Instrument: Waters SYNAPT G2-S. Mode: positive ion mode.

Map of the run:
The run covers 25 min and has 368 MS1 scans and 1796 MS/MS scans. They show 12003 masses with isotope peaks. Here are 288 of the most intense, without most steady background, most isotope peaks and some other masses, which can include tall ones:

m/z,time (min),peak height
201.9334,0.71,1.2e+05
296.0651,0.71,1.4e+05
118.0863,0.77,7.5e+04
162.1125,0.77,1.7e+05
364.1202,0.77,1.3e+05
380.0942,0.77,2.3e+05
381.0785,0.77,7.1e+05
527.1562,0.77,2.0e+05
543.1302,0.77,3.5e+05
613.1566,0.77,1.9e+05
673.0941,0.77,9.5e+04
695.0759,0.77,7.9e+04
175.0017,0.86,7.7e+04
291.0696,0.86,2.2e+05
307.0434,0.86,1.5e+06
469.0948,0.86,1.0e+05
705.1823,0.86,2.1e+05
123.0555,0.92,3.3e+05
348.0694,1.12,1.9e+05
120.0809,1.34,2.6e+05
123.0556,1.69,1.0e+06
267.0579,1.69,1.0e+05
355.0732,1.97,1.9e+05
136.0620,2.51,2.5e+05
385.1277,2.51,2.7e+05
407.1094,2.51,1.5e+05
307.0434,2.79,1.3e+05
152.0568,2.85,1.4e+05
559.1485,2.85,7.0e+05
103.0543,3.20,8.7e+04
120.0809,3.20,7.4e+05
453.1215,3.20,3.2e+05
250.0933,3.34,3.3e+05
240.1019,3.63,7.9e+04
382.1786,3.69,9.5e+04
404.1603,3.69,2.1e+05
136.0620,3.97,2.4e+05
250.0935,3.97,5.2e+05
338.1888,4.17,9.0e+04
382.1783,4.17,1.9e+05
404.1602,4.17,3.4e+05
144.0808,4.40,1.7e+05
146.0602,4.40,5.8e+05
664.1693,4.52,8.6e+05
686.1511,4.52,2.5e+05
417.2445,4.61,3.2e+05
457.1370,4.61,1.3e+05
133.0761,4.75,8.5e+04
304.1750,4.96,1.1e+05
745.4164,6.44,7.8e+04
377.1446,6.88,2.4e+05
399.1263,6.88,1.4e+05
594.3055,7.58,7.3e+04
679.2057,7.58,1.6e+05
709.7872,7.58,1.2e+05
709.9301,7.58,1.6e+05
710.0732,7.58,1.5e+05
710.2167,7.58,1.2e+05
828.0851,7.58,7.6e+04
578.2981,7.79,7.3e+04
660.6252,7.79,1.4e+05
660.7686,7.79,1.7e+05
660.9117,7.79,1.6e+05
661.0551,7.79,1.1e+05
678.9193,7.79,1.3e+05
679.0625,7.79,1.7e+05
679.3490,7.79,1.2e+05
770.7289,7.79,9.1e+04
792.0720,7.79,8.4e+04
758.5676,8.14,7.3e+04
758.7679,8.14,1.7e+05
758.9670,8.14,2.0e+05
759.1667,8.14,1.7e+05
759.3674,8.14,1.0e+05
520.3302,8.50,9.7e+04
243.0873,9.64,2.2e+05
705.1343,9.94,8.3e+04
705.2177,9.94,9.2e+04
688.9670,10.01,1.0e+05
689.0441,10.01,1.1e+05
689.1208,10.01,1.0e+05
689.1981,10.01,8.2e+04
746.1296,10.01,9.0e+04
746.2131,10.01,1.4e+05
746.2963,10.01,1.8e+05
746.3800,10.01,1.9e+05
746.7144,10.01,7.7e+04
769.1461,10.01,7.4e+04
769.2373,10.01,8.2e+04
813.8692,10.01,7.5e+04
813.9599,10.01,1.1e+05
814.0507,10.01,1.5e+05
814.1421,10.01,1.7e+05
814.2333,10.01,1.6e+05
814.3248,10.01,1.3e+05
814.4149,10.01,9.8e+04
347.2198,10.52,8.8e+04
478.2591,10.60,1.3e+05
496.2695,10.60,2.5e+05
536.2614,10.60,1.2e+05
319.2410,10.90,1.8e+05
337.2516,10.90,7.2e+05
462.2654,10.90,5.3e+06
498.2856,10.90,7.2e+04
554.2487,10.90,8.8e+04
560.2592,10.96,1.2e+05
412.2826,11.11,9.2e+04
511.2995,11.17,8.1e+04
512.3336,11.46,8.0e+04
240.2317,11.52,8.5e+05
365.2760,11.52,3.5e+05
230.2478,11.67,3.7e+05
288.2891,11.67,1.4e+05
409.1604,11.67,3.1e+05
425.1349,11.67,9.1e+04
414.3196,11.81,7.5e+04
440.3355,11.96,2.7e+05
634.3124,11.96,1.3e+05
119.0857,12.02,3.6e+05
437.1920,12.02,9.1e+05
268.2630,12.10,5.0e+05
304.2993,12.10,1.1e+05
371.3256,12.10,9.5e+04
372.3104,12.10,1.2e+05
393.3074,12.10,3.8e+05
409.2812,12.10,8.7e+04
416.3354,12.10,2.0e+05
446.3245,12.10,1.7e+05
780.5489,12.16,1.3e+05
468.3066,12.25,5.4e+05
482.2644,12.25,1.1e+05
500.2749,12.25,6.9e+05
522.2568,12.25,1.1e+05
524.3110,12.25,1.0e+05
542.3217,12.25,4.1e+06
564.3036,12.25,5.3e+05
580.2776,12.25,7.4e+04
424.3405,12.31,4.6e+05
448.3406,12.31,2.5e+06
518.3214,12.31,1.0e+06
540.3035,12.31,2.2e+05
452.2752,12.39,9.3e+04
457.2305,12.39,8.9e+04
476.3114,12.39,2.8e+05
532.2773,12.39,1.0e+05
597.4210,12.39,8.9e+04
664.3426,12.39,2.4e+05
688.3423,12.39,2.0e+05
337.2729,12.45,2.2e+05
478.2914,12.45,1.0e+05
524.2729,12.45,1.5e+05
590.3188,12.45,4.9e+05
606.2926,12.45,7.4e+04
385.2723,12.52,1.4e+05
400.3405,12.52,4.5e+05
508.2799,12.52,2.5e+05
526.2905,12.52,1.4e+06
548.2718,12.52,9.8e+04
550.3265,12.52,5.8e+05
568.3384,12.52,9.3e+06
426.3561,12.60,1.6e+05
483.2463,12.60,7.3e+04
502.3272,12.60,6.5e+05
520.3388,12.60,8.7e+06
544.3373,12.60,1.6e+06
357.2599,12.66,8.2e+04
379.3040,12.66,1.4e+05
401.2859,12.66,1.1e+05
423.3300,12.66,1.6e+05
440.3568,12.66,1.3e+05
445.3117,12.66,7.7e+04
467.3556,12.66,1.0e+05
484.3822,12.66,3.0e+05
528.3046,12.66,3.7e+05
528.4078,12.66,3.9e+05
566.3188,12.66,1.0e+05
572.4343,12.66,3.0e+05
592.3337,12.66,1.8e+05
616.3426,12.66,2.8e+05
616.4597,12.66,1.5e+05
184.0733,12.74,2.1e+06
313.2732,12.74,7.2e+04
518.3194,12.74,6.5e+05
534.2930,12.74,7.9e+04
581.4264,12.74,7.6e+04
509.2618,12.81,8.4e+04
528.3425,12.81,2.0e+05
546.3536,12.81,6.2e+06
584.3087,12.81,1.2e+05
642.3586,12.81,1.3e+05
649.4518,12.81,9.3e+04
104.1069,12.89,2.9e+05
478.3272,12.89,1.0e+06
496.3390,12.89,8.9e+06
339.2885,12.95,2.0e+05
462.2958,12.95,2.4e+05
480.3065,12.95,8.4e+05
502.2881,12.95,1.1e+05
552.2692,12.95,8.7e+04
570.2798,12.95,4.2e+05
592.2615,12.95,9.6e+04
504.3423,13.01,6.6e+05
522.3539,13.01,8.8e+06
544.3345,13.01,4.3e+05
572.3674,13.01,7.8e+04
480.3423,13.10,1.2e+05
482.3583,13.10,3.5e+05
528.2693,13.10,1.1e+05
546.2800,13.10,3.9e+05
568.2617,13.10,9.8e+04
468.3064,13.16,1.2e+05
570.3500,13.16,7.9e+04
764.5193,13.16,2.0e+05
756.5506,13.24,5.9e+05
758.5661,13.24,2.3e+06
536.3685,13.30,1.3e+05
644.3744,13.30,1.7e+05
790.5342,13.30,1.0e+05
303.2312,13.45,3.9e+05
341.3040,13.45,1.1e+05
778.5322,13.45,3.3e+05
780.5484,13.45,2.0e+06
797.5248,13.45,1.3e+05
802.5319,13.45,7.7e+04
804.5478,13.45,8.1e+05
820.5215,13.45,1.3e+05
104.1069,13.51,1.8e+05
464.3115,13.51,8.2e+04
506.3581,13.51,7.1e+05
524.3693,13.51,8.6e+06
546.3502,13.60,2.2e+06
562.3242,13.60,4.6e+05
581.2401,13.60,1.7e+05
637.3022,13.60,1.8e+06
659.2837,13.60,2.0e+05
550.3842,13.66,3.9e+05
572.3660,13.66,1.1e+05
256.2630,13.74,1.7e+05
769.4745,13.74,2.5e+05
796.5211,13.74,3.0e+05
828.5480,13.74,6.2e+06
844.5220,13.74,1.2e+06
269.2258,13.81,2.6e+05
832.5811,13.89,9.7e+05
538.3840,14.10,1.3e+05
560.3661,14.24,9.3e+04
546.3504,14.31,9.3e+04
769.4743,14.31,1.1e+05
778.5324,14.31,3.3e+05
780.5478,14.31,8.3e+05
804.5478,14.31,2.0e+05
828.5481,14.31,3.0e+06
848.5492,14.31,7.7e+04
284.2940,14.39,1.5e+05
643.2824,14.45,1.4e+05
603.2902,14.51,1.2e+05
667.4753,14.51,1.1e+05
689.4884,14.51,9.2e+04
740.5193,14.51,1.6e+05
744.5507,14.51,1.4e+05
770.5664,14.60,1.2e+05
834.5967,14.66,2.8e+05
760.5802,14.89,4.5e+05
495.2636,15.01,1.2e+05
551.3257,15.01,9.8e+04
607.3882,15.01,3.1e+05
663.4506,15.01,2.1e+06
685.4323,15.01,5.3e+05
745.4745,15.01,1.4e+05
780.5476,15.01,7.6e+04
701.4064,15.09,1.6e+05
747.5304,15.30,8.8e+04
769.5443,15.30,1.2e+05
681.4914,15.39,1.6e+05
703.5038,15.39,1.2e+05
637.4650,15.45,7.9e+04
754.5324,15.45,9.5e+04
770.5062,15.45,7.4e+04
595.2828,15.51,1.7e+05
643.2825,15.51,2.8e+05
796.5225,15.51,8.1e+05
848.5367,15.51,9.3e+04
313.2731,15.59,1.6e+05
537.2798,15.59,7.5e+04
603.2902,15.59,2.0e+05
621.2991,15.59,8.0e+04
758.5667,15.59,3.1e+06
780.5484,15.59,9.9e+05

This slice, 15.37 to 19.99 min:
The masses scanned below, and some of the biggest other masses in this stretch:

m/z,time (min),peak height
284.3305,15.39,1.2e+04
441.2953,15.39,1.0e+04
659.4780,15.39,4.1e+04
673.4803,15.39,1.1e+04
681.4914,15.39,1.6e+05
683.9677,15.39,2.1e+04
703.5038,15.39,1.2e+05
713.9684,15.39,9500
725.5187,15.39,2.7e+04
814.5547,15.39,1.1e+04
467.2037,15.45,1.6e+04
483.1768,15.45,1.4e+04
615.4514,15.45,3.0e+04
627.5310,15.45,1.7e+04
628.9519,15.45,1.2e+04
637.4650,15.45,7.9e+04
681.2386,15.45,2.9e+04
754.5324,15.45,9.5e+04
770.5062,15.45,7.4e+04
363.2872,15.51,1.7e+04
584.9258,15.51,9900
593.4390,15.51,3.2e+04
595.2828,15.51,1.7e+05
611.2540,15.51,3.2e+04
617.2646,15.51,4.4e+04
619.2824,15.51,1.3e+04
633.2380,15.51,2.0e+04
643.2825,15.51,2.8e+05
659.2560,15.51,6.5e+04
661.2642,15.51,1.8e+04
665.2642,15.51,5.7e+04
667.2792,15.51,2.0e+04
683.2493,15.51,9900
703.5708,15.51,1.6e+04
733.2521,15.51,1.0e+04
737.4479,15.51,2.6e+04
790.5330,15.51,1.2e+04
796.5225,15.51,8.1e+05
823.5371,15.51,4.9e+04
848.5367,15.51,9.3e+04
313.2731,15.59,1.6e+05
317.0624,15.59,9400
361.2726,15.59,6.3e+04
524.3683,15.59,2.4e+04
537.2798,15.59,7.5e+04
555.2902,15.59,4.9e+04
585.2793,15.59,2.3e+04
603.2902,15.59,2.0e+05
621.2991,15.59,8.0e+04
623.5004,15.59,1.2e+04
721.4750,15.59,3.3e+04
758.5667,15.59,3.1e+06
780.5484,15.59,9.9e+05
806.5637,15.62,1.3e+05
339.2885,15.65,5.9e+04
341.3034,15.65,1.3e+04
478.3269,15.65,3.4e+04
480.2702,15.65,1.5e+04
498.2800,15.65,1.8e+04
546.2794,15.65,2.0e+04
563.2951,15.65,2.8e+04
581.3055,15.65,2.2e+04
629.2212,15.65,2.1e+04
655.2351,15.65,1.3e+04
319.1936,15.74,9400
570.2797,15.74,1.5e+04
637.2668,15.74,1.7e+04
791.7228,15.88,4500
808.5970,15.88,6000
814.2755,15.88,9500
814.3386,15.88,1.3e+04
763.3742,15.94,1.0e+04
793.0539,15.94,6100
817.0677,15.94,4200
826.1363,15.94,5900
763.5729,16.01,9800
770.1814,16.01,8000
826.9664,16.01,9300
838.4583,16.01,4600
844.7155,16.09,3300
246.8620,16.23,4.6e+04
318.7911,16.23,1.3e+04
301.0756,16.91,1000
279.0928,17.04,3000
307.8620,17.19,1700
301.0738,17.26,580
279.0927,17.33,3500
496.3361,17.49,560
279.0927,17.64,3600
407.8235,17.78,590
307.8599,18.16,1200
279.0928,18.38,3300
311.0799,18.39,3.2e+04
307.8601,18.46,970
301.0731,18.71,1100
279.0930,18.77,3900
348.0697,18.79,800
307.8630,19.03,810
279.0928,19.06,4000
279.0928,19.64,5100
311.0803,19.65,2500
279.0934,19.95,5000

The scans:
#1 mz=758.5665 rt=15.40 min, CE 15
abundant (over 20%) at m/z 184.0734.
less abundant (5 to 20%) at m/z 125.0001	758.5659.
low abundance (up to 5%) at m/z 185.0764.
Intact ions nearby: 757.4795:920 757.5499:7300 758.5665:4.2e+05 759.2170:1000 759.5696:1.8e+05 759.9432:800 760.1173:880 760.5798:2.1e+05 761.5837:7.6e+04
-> Lipid PC 34:2 (C42H80NO8P, [M+H]+); chains and positions are not fixed. Estimated probability 0.97.
Annotated peaks:
  758.5659 C42H81NO8P+ (precursor)
  184.0734 C5H15NO4P+
  125.0001 C2H6O4P+

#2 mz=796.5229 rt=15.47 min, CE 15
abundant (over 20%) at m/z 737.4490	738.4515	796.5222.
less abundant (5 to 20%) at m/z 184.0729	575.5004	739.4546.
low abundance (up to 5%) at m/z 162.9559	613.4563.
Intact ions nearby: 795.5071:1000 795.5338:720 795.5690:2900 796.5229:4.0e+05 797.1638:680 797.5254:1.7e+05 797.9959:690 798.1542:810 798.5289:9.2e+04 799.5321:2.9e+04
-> Elutes with scan 1, and together they fit one molecule, C42H80NO8P, as [M+H]+ there and [M+K]+ here. Lipid PC 34:2 (C42H80NO8P, [M+K]+); chains and positions are not fixed. This ion alone may not settle the call. Estimated probability 0.90.
Annotated peaks:
  796.5222 C42H80KNO8P+ (precursor)
  737.4490 C39H71KO8P+ loss of C3H9N
  575.5004 C37H67O4+
  162.9559 C2H5KO4P+

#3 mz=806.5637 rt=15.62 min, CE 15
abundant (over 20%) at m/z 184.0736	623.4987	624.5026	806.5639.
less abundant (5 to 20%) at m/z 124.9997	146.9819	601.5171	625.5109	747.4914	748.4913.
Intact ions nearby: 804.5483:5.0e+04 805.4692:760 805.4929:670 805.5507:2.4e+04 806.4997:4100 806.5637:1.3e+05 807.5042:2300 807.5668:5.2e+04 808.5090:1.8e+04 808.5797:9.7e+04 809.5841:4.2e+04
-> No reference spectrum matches. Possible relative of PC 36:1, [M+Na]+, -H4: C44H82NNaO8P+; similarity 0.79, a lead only. No confident formula. Precursor loses C3H9N to 747.4914.

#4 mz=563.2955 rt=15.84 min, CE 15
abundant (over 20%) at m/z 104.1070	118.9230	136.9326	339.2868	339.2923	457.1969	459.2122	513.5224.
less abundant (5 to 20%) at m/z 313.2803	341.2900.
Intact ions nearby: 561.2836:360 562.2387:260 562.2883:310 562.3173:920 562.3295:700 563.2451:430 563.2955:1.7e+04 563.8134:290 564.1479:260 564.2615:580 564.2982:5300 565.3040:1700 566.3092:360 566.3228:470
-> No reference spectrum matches. No confident formula. Small ions: 104.1070 C5H14NO+.

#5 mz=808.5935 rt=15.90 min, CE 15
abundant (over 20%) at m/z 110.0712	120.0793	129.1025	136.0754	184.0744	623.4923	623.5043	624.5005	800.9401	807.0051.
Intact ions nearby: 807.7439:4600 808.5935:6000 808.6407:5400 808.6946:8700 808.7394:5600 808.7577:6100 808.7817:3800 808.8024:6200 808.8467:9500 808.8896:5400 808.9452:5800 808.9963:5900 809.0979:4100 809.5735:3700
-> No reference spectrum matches. No confident formula. The spectrum may be mixed.

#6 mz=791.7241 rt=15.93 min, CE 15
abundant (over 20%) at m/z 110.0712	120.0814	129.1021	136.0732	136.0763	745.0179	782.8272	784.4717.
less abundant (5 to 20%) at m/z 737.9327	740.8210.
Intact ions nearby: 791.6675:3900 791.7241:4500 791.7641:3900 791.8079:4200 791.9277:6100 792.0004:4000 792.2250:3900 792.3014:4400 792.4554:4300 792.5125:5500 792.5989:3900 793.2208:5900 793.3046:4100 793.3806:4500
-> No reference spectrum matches. No confident formula. Small ions: 136.0763 C8H10NO+, 120.0814 C8H10N+. The spectrum may be mixed.

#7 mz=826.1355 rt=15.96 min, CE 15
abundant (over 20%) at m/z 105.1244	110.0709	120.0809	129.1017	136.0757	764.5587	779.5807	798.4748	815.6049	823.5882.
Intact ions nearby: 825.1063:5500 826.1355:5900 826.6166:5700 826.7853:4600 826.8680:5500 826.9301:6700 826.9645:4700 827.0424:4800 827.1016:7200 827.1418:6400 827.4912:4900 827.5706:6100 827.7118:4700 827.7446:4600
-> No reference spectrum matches. No confident formula. Small ions: 120.0809 C8H10N+, 110.0709 C5H8N3+. The spectrum may be mixed.

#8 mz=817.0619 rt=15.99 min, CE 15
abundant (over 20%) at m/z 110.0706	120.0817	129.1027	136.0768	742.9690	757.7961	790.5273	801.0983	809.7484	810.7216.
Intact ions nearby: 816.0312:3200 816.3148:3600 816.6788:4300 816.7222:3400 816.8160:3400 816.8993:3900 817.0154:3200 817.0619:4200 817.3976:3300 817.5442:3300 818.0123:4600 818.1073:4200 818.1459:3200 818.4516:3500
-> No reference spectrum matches. No confident formula. Small ions: 136.0768 C8H10NO+, 129.1027 C6H13N2O+, 120.0817 C8H10N+, 110.0706 C5H8N3+. The spectrum may be mixed.

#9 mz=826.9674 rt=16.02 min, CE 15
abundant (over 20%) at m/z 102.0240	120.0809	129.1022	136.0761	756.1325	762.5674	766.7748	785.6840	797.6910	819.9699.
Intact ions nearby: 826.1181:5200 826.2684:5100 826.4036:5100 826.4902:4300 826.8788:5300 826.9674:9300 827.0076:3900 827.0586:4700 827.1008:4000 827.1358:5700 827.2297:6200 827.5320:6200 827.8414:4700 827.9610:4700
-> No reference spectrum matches. No confident formula. Small ions: 136.0761 C8H10NO+, 120.0809 C8H10N+. The spectrum may be mixed.

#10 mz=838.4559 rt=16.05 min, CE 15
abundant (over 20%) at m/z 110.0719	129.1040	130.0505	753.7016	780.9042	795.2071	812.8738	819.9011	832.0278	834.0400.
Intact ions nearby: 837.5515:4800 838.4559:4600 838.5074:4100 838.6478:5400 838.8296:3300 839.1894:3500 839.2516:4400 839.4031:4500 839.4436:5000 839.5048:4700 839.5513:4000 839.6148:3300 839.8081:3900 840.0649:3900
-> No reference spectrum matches. No confident formula. Small ions: 130.0505 C5H8NO3+. The spectrum may be mixed.

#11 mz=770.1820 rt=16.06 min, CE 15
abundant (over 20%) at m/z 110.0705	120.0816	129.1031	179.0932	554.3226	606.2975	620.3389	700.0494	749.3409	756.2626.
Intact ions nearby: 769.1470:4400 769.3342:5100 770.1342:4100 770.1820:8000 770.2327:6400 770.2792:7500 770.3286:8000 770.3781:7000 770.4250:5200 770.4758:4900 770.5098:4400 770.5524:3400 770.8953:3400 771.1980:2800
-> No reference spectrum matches. No confident formula. Small ions: 129.1031 C6H13N2O+, 120.0816 C8H10N+. The spectrum may be mixed.

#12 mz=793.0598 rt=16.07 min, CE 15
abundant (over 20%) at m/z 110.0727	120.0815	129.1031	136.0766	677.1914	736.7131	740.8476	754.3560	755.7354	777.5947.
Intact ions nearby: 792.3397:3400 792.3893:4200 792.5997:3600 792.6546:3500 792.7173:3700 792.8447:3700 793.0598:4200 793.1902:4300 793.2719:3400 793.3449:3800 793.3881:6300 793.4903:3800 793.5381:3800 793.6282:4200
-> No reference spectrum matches. No confident formula. Small ions: 136.0766 C8H10NO+, 129.1031 C6H13N2O+, 120.0815 C8H10N+. The spectrum may be mixed.

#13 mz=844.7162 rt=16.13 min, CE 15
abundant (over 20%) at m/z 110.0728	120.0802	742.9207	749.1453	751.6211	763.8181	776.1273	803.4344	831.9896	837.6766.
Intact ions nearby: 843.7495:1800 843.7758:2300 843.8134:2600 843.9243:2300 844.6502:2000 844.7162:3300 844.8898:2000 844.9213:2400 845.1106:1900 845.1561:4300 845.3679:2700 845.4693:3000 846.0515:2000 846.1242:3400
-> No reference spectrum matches. No confident formula. Small ions: 120.0802 C8H10N+. The spectrum may be mixed.

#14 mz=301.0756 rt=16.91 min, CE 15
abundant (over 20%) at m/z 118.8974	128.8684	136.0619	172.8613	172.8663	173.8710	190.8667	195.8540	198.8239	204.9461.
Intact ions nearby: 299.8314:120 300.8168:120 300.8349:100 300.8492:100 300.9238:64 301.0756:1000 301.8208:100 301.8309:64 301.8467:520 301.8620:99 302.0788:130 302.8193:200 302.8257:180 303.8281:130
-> Best ion formula, uncertain: C18H15NaOP+. This ion alone may not settle the call. Much of the strong signal is not assigned to this ion.

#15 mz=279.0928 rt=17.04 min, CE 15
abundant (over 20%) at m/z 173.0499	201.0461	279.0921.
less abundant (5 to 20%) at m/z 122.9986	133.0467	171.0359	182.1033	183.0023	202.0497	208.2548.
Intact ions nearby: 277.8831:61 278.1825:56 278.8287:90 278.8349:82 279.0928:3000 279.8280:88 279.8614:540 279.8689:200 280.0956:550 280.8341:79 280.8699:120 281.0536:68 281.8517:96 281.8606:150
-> Ion C18H16OP+, likely [M+H]+ of C18H15OP; structure open. Estimated probability 0.93. Class: Benzene and substituted derivatives. This scan alone may not settle the call.
Structure candidates for C18H15OP [M+H]+, most likely first:
  Triphenylphosphine oxide, O=P(c1ccccc1)(c1ccccc1)c1ccccc1: 0.10
  not listed: 0.90
Annotated peaks:
  279.0921 C18H16OP+ (precursor)
  201.0461 C12H10OP+ loss of C6H6
  122.9986 C6H4OP+

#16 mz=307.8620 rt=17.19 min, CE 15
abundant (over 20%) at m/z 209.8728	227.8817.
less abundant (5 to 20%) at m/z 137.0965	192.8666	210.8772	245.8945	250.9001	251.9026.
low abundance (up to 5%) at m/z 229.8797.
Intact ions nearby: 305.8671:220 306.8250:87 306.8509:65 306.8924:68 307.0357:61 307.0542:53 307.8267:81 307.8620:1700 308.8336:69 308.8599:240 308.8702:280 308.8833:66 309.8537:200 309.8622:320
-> Likely inorganic or metal-containing ion. Estimated probability 0.80.

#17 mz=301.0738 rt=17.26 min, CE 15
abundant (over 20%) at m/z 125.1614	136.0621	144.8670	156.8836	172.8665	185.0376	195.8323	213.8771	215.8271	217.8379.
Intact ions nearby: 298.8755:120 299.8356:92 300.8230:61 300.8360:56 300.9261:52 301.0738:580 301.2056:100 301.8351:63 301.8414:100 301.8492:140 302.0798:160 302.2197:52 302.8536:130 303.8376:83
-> The ion is C18H15NaOP+. This ion alone may not settle the call. Much of the strong signal is not assigned to this ion.

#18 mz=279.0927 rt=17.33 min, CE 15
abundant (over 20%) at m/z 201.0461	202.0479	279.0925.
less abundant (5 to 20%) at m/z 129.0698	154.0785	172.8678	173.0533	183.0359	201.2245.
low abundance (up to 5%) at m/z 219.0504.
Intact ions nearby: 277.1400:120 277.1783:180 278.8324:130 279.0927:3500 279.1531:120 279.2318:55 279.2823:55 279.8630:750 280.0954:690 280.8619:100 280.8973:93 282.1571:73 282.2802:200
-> [M+H]+ of C18H15OP; best candidate, uncertain: Triphenylphosphine oxide, O=P(c1ccccc1)(c1ccccc1)c1ccccc1. Estimated probability 0.54. Class: Benzene and substituted derivatives. This scan alone may not settle the call.
Structure candidates for C18H15OP [M+H]+, most likely first:
  Triphenylphosphine oxide, O=P(c1ccccc1)(c1ccccc1)c1ccccc1: 0.54
  not listed: 0.46
Annotated peaks:
  279.0925 C18H16OP+ (precursor)
  201.0461 C12H10OP+ loss of C6H6

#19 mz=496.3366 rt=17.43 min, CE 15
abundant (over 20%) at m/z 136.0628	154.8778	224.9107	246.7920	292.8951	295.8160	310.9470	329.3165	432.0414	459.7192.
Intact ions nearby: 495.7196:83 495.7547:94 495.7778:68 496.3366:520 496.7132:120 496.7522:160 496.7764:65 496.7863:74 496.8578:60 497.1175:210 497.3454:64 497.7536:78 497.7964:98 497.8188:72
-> Best ion formula, uncertain: C24H51NO7P+. Much of the strong signal is not assigned to this ion. The spectrum may be mixed.

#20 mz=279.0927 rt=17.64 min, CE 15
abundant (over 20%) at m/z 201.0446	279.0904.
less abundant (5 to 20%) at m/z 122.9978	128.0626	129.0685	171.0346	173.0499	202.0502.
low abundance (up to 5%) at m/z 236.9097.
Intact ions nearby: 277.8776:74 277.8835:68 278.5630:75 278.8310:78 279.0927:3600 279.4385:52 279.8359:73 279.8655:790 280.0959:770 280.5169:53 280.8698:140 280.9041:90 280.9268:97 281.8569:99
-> [M+H]+ of C18H15OP; best candidate, uncertain: Triphenylphosphine oxide, O=P(c1ccccc1)(c1ccccc1)c1ccccc1.

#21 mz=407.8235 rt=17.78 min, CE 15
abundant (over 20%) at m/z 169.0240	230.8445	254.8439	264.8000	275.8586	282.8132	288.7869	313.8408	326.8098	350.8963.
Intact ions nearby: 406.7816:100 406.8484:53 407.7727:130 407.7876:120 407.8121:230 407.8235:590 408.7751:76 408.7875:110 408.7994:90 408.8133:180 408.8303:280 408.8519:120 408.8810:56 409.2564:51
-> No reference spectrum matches. No confident formula. Small ions: 169.0240 C6H5N2O4+. The spectrum may be mixed.

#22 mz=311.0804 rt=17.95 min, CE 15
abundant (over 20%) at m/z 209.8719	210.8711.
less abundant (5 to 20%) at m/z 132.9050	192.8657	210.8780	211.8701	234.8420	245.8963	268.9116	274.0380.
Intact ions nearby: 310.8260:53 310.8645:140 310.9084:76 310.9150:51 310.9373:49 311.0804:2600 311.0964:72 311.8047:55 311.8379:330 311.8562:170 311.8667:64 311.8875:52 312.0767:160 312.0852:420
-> The ion is C12H15N4O4S+. This scan alone may not settle the call. Much of the strong signal is not assigned to this ion.

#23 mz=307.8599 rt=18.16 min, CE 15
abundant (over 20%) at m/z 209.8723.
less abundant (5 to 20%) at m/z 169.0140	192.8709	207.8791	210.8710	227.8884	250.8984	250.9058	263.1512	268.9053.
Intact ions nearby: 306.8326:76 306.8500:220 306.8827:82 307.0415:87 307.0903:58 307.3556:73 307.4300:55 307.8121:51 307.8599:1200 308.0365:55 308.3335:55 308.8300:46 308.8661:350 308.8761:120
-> Likely inorganic or metal-containing ion. This scan alone may not settle the call. Estimated probability 0.78.

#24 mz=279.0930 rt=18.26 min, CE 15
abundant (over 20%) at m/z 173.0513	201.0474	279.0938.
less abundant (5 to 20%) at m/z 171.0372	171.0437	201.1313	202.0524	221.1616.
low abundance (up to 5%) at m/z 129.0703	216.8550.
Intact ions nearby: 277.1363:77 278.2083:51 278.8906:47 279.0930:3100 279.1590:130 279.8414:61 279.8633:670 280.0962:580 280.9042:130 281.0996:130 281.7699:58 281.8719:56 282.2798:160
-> [M+H]+ of C18H15OP; best candidate, uncertain: Triphenylphosphine oxide, O=P(c1ccccc1)(c1ccccc1)c1ccccc1. This scan alone may not settle the call. Estimated probability 0.70.
Structure candidates for C18H15OP [M+H]+, most likely first:
  Triphenylphosphine oxide, O=P(c1ccccc1)(c1ccccc1)c1ccccc1: 0.70
  not listed: 0.30
Annotated peaks:
  279.0938 C18H16OP+ (precursor)
  201.0474 C12H10OP+ loss of C6H6

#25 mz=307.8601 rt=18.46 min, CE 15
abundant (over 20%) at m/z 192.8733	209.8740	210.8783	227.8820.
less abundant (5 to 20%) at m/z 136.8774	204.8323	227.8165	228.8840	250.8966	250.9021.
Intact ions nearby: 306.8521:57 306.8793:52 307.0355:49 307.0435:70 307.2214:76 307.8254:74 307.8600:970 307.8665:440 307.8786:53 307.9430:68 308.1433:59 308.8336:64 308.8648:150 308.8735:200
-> Likely inorganic or metal-containing ion. This scan alone may not settle the call. Estimated probability 0.78. The spectrum may be mixed.

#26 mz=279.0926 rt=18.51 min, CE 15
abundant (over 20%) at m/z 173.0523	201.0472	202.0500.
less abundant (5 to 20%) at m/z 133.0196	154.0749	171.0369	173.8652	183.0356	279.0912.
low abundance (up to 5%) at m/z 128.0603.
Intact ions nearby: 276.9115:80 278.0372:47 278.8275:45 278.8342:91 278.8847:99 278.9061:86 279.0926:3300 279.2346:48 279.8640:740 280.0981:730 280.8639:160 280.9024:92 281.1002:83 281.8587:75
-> [M+H]+ of C18H15OP; best candidate, uncertain: Triphenylphosphine oxide, O=P(c1ccccc1)(c1ccccc1)c1ccccc1. Estimated probability 0.54. Class: Benzene and substituted derivatives. This scan alone may not settle the call.
Structure candidates for C18H15OP [M+H]+, most likely first:
  Triphenylphosphine oxide, O=P(c1ccccc1)(c1ccccc1)c1ccccc1: 0.54
  not listed: 0.46
Annotated peaks:
  279.0912 C18H16OP+ (precursor)
  201.0472 C12H10OP+ loss of C6H6

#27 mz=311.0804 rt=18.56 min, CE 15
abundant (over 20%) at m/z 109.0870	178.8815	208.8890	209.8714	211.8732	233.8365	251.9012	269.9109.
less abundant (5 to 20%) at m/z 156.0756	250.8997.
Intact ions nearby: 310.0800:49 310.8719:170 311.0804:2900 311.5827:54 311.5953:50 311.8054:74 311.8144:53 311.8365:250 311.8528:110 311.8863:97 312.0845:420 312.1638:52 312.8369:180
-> Best ion formula, uncertain: C12H15N4O4S+. This scan alone may not settle the call. Much of the strong signal is not assigned to this ion.

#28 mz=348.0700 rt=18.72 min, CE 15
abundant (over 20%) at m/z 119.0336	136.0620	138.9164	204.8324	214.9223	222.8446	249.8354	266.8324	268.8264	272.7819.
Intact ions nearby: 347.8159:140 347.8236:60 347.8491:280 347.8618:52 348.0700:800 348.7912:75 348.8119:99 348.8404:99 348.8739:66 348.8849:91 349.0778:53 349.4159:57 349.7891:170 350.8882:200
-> Best ion formula, uncertain: C10H15N5O7P+. This scan alone may not settle the call. Much of the strong signal is not assigned to this ion. The spectrum may be mixed.

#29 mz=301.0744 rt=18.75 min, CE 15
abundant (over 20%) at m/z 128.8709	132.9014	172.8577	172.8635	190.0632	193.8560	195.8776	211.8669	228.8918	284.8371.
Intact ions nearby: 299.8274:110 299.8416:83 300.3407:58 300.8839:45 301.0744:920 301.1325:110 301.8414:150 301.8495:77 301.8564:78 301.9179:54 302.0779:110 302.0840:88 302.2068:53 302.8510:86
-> Best ion formula, uncertain: C18H15NaOP+. This ion alone may not settle the call. Much of the strong signal is not assigned to this ion.

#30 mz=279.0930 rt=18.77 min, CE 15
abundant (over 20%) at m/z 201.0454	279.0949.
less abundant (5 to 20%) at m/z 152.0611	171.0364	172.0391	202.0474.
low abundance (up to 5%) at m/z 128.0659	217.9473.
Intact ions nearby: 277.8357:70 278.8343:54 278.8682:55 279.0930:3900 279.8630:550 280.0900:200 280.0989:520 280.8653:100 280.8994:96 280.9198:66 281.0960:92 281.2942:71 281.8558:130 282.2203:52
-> [M+H]+ of C18H15OP; best candidate, uncertain: Triphenylphosphine oxide, O=P(c1ccccc1)(c1ccccc1)c1ccccc1. Estimated probability 0.69. Class: Benzene and substituted derivatives.
Structure candidates for C18H15OP [M+H]+, most likely first:
  Triphenylphosphine oxide, O=P(c1ccccc1)(c1ccccc1)c1ccccc1: 0.69
  not listed: 0.31
Annotated peaks:
  279.0949 C18H16OP+ (precursor)
  201.0454 C12H10OP+ loss of C6H6

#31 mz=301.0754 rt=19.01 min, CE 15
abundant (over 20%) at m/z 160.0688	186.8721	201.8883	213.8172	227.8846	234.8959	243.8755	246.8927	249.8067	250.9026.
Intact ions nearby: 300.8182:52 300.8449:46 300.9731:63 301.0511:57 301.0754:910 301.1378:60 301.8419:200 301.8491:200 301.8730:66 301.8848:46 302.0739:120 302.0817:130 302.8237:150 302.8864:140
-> Best ion formula, uncertain: C18H15NaOP+. This ion alone may not settle the call. Much of the strong signal is not assigned to this ion.

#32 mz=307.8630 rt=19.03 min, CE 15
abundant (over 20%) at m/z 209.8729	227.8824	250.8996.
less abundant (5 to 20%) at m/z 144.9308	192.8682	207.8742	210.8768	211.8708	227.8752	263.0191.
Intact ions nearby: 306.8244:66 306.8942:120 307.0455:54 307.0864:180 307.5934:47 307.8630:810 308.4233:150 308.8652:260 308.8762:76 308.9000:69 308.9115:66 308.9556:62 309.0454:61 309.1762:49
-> Likely inorganic or metal-containing ion. This scan alone may not settle the call. Estimated probability 0.73.

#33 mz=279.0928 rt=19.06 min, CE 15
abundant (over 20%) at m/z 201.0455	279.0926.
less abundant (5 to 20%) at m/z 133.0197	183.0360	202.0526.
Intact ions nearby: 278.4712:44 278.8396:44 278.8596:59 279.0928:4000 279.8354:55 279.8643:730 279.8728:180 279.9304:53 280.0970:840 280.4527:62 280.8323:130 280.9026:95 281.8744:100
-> [M+H]+ of C18H15OP; best candidate, uncertain: Triphenylphosphine oxide, O=P(c1ccccc1)(c1ccccc1)c1ccccc1. Estimated probability 0.69. Class: Benzene and substituted derivatives. This scan alone may not settle the call.
Structure candidates for C18H15OP [M+H]+, most likely first:
  Triphenylphosphine oxide, O=P(c1ccccc1)(c1ccccc1)c1ccccc1: 0.69
  not listed: 0.31
Annotated peaks:
  279.0926 C18H16OP+ (precursor)
  201.0455 C12H10OP+ loss of C6H6

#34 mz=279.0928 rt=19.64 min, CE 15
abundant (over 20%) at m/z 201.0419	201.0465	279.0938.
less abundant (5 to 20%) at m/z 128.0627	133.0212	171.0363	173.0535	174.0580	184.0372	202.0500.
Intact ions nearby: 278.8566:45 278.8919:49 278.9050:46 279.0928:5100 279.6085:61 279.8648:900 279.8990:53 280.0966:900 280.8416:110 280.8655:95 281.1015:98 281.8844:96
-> [M+H]+ of C18H15OP; best candidate, uncertain: Triphenylphosphine oxide, O=P(c1ccccc1)(c1ccccc1)c1ccccc1. Estimated probability 0.67. Class: Benzene and substituted derivatives. This scan alone may not settle the call.
Structure candidates for C18H15OP [M+H]+, most likely first:
  Triphenylphosphine oxide, O=P(c1ccccc1)(c1ccccc1)c1ccccc1: 0.67
  not listed: 0.33
Annotated peaks:
  279.0938 C18H16OP+ (precursor)
  201.0465 C12H10OP+ loss of C6H6

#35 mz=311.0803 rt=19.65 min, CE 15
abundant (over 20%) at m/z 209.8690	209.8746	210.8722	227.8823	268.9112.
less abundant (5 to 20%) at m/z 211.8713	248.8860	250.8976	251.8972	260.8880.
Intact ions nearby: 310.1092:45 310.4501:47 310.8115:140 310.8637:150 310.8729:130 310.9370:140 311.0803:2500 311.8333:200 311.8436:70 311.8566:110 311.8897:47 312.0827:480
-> The ion is C12H15N4O4S+. This scan alone may not settle the call. Much of the strong signal is not assigned to this ion.

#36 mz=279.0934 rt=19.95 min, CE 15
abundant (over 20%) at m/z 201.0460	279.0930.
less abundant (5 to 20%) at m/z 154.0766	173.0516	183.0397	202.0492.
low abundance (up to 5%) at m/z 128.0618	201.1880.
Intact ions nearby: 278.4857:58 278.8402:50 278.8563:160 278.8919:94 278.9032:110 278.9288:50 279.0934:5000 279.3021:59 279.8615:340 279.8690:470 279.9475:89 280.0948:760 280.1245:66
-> [M+H]+ of C18H15OP; best candidate, uncertain: Triphenylphosphine oxide, O=P(c1ccccc1)(c1ccccc1)c1ccccc1. Estimated probability 0.58. Class: Benzene and substituted derivatives. This scan alone may not settle the call.
Structure candidates for C18H15OP [M+H]+, most likely first:
  Triphenylphosphine oxide, O=P(c1ccccc1)(c1ccccc1)c1ccccc1: 0.58
  not listed: 0.42
Annotated peaks:
  279.0930 C18H16OP+ (precursor)
  201.0460 C12H10OP+ loss of C6H6

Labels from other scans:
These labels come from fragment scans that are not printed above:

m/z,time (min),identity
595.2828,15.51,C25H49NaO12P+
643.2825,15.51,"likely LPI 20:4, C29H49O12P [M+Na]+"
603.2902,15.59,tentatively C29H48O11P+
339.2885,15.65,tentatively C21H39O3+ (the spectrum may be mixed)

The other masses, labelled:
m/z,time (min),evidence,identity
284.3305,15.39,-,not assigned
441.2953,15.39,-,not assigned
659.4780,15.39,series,"probably a PEG-type polymer or detergent, in a series with steps of C2H4O"
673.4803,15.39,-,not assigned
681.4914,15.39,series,"probably a PEG-type polymer or detergent, in a series with steps of C2H4O"
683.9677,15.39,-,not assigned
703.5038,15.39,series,"probably a PEG-type polymer or detergent, in a series with steps of C2H4O"
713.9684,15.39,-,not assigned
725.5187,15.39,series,"probably a PEG-type polymer or detergent, in a series with steps of C2H4O"
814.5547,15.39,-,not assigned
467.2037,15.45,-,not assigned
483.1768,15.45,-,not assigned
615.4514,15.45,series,"probably a PEG-type polymer or detergent, in a series with steps of C2H4O"
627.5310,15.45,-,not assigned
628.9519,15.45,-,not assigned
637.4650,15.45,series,"probably a PEG-type polymer or detergent, in a series with steps of C2H4O"
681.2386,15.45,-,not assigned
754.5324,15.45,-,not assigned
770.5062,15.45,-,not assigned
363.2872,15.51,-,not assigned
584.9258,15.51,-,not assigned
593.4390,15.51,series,"probably a PEG-type polymer or detergent, in a series with steps of C2H4O"
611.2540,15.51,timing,probably [M+K]+ of the molecule that gives 595.2828 (C25H49O12P)
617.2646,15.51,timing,probably [M+2Na-H]+ of the molecule that gives 595.2828 (C25H49O12P)
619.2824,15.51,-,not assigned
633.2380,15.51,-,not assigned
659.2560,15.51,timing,probably [M+K]+ of the molecule that gives 643.2825 (likely LPI 20:4)
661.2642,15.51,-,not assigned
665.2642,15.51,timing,probably [M+2Na-H]+ of the molecule that gives 643.2825 (likely LPI 20:4)
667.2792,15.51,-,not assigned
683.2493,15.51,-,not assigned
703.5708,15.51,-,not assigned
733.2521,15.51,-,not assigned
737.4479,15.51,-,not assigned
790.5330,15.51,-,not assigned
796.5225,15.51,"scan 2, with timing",probably [M+K]+ of the molecule that gives 758.5667 (PC 34:2)
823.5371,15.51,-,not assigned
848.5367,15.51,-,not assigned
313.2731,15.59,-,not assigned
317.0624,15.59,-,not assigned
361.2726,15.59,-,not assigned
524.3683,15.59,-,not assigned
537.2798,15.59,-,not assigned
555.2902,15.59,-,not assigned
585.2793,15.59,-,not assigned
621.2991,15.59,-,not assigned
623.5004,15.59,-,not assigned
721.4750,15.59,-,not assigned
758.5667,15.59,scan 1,"PC 34:2, C42H80NO8P [M+H]+"
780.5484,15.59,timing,probably [M+Na]+ of the molecule that gives 758.5667 (PC 34:2)
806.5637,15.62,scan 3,not assigned
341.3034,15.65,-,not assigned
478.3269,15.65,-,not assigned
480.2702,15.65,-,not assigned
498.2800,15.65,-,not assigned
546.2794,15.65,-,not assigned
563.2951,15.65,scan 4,not assigned
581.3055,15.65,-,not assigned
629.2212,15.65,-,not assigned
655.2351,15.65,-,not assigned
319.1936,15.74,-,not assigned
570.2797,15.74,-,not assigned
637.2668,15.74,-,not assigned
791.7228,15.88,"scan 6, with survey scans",probably an isotope peak of 791.3795
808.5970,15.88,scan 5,not assigned
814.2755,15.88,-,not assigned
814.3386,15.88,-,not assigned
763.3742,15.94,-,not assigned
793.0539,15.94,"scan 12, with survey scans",probably an isotope peak of 792.7305
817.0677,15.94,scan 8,not assigned
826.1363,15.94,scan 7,not assigned
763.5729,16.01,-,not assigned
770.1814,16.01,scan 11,not assigned
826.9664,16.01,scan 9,not assigned
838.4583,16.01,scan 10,not assigned
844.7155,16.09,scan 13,not assigned
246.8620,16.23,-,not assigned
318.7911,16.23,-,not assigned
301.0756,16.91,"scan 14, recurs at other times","tentatively C18H15NaOP+ (the spectrum may be mixed) (perhaps background, or a peak's tail)"
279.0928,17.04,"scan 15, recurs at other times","probably C18H15OP [M+H]+ (perhaps background, or a peak's tail)"
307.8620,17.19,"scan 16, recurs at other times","probably an inorganic or metal-containing ion (perhaps background, or a peak's tail)"
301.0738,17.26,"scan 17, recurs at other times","probably C18H15NaOP+ (the spectrum may be mixed) (perhaps background, or a peak's tail)"
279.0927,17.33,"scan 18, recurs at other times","tentatively Triphenylphosphine oxide, C18H15OP [M+H]+, usually a lab contaminant (perhaps background, or a peak's tail)"
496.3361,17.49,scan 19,tentatively C24H51NO7P+ (the spectrum may be mixed)
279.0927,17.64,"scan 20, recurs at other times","tentatively Triphenylphosphine oxide, C18H15OP [M+H]+, usually a lab contaminant (perhaps background, or a peak's tail)"
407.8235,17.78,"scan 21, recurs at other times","not assigned (perhaps background, or a peak's tail)"
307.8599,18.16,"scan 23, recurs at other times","probably an inorganic or metal-containing ion (perhaps background, or a peak's tail)"
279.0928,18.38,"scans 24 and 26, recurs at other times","tentatively Triphenylphosphine oxide, C18H15OP [M+H]+, usually a lab contaminant (perhaps background, or a peak's tail)"
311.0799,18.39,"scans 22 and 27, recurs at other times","probably C12H15N4O4S+ (the spectrum may be mixed) (perhaps background, or a peak's tail)"
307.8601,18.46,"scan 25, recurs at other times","probably an inorganic or metal-containing ion (perhaps background, or a peak's tail)"
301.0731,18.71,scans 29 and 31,tentatively C18H15NaOP+ (the spectrum may be mixed)
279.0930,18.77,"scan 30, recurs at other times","tentatively Triphenylphosphine oxide, C18H15OP [M+H]+, usually a lab contaminant (perhaps background, or a peak's tail)"
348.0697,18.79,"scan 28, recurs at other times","tentatively C10H15N5O7P+ (the spectrum may be mixed) (perhaps background, or a peak's tail)"
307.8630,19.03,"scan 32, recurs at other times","probably an inorganic or metal-containing ion (perhaps background, or a peak's tail)"
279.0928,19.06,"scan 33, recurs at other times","tentatively Triphenylphosphine oxide, C18H15OP [M+H]+, usually a lab contaminant (perhaps background, or a peak's tail)"
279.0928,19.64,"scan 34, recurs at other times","tentatively Triphenylphosphine oxide, C18H15OP [M+H]+, usually a lab contaminant (perhaps background, or a peak's tail)"
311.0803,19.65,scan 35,probably C12H15N4O4S+ (the spectrum may be mixed)
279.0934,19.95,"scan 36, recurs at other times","tentatively Triphenylphosphine oxide, C18H15OP [M+H]+, usually a lab contaminant (perhaps background, or a peak's tail)"

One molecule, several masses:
- At 15.51 min, 3 masses probably come from one molecule, likely LPI 20:4 (C29H49O12P): 643.2825 [M+Na]+, 659.2560 [M+K]+ and 665.2642 [M+2Na-H]+.
- At 15.51 min, 3 masses probably come from one molecule, C25H49O12P: 595.2828 [M+Na]+, 611.2540 [M+K]+ and 617.2646 [M+2Na-H]+.
- At 15.59 min, 3 masses probably come from one molecule, PC 34:2 (C42H80NO8P): 758.5667 [M+H]+, 780.5484 [M+Na]+ and 796.5225 [M+K]+.